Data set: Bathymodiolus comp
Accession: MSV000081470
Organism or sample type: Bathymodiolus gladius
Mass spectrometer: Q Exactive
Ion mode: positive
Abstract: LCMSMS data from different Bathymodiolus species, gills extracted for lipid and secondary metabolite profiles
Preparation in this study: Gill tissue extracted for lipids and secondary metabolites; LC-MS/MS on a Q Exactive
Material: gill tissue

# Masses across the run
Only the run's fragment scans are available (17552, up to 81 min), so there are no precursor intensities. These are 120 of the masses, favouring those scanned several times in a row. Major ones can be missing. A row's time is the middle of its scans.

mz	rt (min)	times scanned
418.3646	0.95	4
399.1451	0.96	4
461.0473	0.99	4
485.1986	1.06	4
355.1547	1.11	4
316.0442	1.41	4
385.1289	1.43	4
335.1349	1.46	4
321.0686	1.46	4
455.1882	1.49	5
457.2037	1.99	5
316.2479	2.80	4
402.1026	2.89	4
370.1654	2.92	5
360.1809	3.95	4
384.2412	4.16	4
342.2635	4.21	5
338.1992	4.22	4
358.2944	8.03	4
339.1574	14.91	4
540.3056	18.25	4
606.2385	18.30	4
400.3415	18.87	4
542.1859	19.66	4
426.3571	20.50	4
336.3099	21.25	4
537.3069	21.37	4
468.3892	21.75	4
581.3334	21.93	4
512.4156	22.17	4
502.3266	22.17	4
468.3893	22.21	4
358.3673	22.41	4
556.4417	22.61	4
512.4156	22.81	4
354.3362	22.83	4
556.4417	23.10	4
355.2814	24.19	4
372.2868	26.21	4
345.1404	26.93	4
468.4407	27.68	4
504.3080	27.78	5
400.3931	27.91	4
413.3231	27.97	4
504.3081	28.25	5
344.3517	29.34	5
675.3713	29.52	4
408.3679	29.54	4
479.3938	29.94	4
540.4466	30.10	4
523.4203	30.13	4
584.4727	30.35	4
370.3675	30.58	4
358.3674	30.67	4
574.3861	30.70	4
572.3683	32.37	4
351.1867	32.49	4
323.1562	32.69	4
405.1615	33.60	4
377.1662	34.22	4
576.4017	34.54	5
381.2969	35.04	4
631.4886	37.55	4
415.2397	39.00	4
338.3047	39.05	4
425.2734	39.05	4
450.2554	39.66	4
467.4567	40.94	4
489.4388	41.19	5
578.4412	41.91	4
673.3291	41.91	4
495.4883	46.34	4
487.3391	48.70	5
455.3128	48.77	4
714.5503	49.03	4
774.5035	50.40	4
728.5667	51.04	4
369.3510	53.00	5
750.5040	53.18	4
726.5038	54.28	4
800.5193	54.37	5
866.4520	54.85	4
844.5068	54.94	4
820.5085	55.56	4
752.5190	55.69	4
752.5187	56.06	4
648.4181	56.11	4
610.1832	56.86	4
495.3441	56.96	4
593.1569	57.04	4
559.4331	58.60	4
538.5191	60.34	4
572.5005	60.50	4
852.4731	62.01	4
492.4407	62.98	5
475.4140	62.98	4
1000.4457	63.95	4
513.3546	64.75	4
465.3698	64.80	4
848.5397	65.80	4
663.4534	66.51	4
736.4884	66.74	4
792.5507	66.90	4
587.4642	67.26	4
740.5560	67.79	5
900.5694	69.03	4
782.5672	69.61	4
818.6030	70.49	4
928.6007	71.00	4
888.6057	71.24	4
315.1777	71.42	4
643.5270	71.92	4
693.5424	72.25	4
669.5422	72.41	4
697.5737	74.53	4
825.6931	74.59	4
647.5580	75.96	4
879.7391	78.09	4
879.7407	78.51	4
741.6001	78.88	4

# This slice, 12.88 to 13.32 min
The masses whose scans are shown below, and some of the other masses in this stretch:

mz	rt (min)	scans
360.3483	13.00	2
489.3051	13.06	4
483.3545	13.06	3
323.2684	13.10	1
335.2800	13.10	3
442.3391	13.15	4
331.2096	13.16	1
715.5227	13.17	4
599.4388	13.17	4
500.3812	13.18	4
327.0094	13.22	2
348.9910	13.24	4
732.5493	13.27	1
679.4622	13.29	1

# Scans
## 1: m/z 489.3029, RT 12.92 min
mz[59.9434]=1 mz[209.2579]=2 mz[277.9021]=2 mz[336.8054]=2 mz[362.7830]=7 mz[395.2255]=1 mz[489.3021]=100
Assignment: Ion formula C23H46NaO9+; adduct and structure open. Another ion of the same compound would help confirm this.

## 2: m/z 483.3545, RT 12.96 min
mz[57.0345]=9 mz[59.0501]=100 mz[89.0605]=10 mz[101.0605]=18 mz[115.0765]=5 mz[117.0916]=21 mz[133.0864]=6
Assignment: Tentatively PPG (8), CC(O)COC(C)COC(C)COC(C)COC(C)COC(C)COC(C)COC(C)CO (C24H50O9, [M+H]+). (p = 0.58). Class: Organooxygen compounds.
Candidates for C24H50O9 [M+H]+, with the chance of each: 0.58 PPG (8), CC(O)COC(C)COC(C)COC(C)COC(C)COC(C)COC(C)COC(C)CO; 0.42 something else
Peaks: m/z 133.0864 C6H13O3+; m/z 117.0916 C6H13O2+; m/z 115.0765 C6H11O2+; m/z 101.0605 C5H9O2+; m/z 89.0605 C4H9O2+; m/z 59.0501 C3H7O+; m/z 57.0345 C3H5O+

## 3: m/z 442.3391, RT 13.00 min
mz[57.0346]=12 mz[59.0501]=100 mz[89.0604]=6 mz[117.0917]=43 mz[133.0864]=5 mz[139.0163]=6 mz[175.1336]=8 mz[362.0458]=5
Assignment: Tentative composition C21H48NO8+. Another ion of the same compound would help confirm this. (p = 0.58).
Peaks: m/z 175.1336 C9H19O3+; m/z 133.0864 C6H13O3+; m/z 117.0917 C6H13O2+; m/z 89.0604 C4H9O2+; m/z 59.0501 C3H7O+; m/z 57.0346 C3H5O+

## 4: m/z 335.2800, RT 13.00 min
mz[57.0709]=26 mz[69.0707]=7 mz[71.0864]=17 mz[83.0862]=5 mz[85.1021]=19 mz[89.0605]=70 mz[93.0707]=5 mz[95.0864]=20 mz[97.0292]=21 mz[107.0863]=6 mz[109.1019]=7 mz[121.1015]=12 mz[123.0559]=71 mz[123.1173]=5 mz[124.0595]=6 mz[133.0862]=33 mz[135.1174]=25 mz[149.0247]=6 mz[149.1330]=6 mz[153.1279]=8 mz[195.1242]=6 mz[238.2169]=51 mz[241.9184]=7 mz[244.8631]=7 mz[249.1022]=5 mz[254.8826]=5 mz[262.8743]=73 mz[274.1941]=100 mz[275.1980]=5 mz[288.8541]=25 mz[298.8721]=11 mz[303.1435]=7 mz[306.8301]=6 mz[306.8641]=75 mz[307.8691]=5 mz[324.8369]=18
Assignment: Tentative composition C18H39O5+. Much of the strong signal is not assigned to this ion.

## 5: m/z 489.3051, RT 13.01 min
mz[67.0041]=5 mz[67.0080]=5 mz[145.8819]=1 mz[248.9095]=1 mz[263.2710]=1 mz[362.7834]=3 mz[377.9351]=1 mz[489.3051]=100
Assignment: Tentative composition C23H46NaO9+. Another ion of the same compound would help confirm this.

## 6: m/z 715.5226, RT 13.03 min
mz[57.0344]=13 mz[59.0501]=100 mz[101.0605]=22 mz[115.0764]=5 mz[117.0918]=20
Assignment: Likely PPG (12), CC(O)COC(C)COC(C)COC(C)COC(C)COC(C)COC(C)COC(C)COC(C)COC(C)COC(C)COC(C)CO (C36H74O13, [M+H]+). (p = 0.90). Class: Organooxygen compounds.
Candidates for C36H74O13 [M+H]+, with the chance of each: 0.90 PPG (12), CC(O)COC(C)COC(C)COC(C)COC(C)COC(C)COC(C)COC(C)COC(C)COC(C)COC(C)COC(C)CO; 0.10 something else
Peaks: m/z 117.0918 C6H13O2+; m/z 115.0764 C6H11O2+; m/z 101.0605 C5H9O2+; m/z 59.0501 C3H7O+; m/z 57.0344 C3H5O+

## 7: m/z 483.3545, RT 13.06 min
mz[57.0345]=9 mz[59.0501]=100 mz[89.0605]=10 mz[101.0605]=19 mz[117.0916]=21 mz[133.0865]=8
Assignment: [M+H]+ of C24H50O9; a weak lead is PPG (8), CC(O)COC(C)COC(C)COC(C)COC(C)COC(C)COC(C)COC(C)CO or something close to it. (p = 0.69). Class: Organooxygen compounds. A better scan would help confirm this.
Candidates for C24H50O9 [M+H]+, with the chance of each: 0.35 PPG (8), CC(O)COC(C)COC(C)COC(C)COC(C)COC(C)COC(C)COC(C)CO; 0.10 CC(O)COC(C)COC(C)COC(C)COCC(C)OCC(C)OCC(C)OCC(C)O; 0.55 something else
Peaks: m/z 133.0865 C6H13O3+; m/z 117.0916 C6H13O2+; m/z 101.0605 C5H9O2+; m/z 89.0605 C4H9O2+; m/z 59.0501 C3H7O+; m/z 57.0345 C3H5O+

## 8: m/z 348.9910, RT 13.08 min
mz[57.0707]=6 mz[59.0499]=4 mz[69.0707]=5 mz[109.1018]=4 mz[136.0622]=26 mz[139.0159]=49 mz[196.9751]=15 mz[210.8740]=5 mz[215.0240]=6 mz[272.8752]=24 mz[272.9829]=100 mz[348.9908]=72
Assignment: [M+Na]+ of C9H18Cl3O4P; probably Tris(1-chloro-2-propyl)phosphate, CC(CCl)OP(=O)(OC(C)CCl)OC(C)CCl or a near isomer. (p = 0.80).
Candidates for C9H18Cl3O4P [M+Na]+, with the chance of each: 0.47 Tris(1-chloro-2-propyl)phosphate, CC(CCl)OP(=O)(OC(C)CCl)OC(C)CCl; 0.09 Tris(3-chloropropyl) phosphate, O=P(OCCCCl)(OCCCCl)OCCCCl; 0.06 Tris(2-chloropropyl) phosphate, CC(Cl)COP(=O)(OCC(C)Cl)OCC(C)Cl; 0.05 bis(1-chloropropan-2-yl) 2-chloropropyl phosphate, CC(Cl)COP(=O)(OC(C)CCl)OC(C)CCl; 0.33 something else
Peaks: m/z 348.9908 precursor; m/z 109.1018 C8H13+; m/z 69.0707 C5H9+; m/z 59.0499 C3H7O+; m/z 57.0707 C4H9+

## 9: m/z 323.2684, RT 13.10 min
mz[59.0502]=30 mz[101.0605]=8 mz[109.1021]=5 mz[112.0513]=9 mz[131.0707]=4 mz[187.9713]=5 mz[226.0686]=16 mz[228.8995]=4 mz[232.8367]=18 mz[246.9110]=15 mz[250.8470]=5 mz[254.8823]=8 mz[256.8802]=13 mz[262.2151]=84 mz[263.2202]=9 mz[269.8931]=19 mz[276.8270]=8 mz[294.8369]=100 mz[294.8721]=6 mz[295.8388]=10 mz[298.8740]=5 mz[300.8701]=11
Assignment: Tentative composition C17H36N2NaO2+. Much of the strong signal is not assigned to this ion.

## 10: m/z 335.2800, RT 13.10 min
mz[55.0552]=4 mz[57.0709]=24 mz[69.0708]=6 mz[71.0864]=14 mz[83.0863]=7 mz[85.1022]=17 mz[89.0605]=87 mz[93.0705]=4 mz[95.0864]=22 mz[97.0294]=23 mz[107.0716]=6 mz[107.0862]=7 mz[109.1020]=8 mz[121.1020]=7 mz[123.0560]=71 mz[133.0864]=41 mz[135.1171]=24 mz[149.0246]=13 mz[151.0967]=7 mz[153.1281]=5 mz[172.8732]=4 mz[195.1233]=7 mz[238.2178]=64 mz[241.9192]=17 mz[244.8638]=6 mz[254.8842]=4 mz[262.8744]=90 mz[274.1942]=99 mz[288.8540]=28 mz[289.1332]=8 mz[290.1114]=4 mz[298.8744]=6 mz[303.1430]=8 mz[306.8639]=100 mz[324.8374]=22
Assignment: Tentative composition C18H39O5+. Much of the strong signal is not assigned to this ion.

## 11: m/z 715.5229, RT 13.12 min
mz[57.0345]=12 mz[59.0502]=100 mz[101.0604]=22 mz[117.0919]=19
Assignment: Small ions: 117.0919 C6H13O2+, 101.0604 C5H9O2+.

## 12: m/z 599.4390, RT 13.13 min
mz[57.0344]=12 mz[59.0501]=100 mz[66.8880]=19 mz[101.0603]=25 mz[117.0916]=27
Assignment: Small ions: 117.0916 C6H13O2+, 101.0603 C5H9O2+.

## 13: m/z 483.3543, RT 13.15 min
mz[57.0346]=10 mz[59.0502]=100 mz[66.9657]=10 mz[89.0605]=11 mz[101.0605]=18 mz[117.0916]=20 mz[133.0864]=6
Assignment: [M+H]+ of C24H50O9; a weak lead is PPG (8), CC(O)COC(C)COC(C)COC(C)COC(C)COC(C)COC(C)COC(C)CO or something close to it. A better scan would help confirm this. (p = 0.53).
Candidates for C24H50O9 [M+H]+, with the chance of each: 0.27 PPG (8), CC(O)COC(C)COC(C)COC(C)COC(C)COC(C)COC(C)COC(C)CO; 0.08 CC(O)COC(C)COC(C)COC(C)COCC(C)OCC(C)OCC(C)OCC(C)O; 0.65 something else
Peaks: m/z 133.0864 C6H13O3+; m/z 117.0916 C6H13O2+; m/z 101.0605 C5H9O2+; m/z 89.0605 C4H9O2+; m/z 59.0502 C3H7O+; m/z 57.0346 C3H5O+

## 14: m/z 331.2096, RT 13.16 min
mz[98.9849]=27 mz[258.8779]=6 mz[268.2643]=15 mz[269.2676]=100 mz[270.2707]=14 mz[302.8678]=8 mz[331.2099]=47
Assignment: Tentative composition C15H32NaO6+. Another ion of the same compound would help confirm this. Much of the strong signal is not assigned to this ion.

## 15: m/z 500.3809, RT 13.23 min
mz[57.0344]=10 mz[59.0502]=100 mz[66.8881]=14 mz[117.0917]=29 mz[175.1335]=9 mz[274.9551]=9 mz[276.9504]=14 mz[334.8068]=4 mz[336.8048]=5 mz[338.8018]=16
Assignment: Tentative composition C24H54NO9+. Another ion of the same compound would help confirm this. (p = 0.50).
Peaks: m/z 175.1335 C9H19O3+; m/z 117.0917 C6H13O2+; m/z 59.0502 C3H7O+; m/z 57.0344 C3H5O+

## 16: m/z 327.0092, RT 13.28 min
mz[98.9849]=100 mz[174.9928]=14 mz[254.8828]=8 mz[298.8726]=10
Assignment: Tentative composition C9H19Cl3O4P+.

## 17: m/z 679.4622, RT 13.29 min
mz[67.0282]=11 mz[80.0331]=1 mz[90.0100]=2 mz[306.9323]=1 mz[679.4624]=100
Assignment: Tentative composition C33H68NaO12+. Another ion of the same compound would help confirm this.

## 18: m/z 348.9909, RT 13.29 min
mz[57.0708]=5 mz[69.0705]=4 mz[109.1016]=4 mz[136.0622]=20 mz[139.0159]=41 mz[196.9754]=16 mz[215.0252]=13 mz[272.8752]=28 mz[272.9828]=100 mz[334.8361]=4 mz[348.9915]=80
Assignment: [M+Na]+ of C9H18Cl3O4P; probably Tris(1-chloro-2-propyl)phosphate, CC(CCl)OP(=O)(OC(C)CCl)OC(C)CCl or a near isomer. (p = 0.80).
Candidates for C9H18Cl3O4P [M+Na]+, with the chance of each: 0.47 Tris(1-chloro-2-propyl)phosphate, CC(CCl)OP(=O)(OC(C)CCl)OC(C)CCl; 0.09 Tris(3-chloropropyl) phosphate, O=P(OCCCCl)(OCCCCl)OCCCCl; 0.06 Tris(2-chloropropyl) phosphate, CC(Cl)COP(=O)(OCC(C)Cl)OCC(C)Cl; 0.05 bis(1-chloropropan-2-yl) 2-chloropropyl phosphate, CC(Cl)COP(=O)(OC(C)CCl)OC(C)CCl; 0.33 something else
Peaks: m/z 348.9915 precursor; m/z 109.1016 C8H13+; m/z 69.0705 C5H9+; m/z 57.0708 C4H9+

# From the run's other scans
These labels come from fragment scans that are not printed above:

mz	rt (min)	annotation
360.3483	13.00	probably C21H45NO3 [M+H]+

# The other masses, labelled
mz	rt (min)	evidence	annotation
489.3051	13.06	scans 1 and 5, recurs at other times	probably C23H46NaO9+ (perhaps background, or a peak's tail)
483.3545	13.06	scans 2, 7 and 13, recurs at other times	tentatively PPG (8), C24H50O9 [M+H]+, usually a lab contaminant (perhaps background, or a peak's tail)
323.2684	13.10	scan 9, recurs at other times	tentatively C17H36N2NaO2+ (the spectrum may be mixed) (perhaps background, or a peak's tail)
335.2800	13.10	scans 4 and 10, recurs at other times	tentatively C18H39O5+ (the spectrum may be mixed) (perhaps background, or a peak's tail)
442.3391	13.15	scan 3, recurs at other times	tentatively C21H48NO8+ (perhaps background, or a peak's tail)
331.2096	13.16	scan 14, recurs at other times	tentatively C15H32NaO6+ (the spectrum may be mixed) (perhaps background, or a peak's tail)
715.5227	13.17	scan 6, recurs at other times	likely PPG (12), C36H74O13 [M+H]+, usually a lab contaminant (perhaps background, or a peak's tail)
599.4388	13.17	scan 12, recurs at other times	unlabelled (perhaps background, or a peak's tail)
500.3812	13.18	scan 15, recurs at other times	tentatively C24H54NO9+ (perhaps background, or a peak's tail)
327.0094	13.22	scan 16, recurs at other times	tentatively C9H19Cl3O4P+ (perhaps background, or a peak's tail)
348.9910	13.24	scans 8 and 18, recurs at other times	likely Tris(1-chloro-2-propyl)phosphate or an isomer, C9H18Cl3O4P [M+Na]+, usually a lab contaminant (perhaps background, or a peak's tail)
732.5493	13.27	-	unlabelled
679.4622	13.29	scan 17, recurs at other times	tentatively C33H68NaO12+ (perhaps background, or a peak's tail)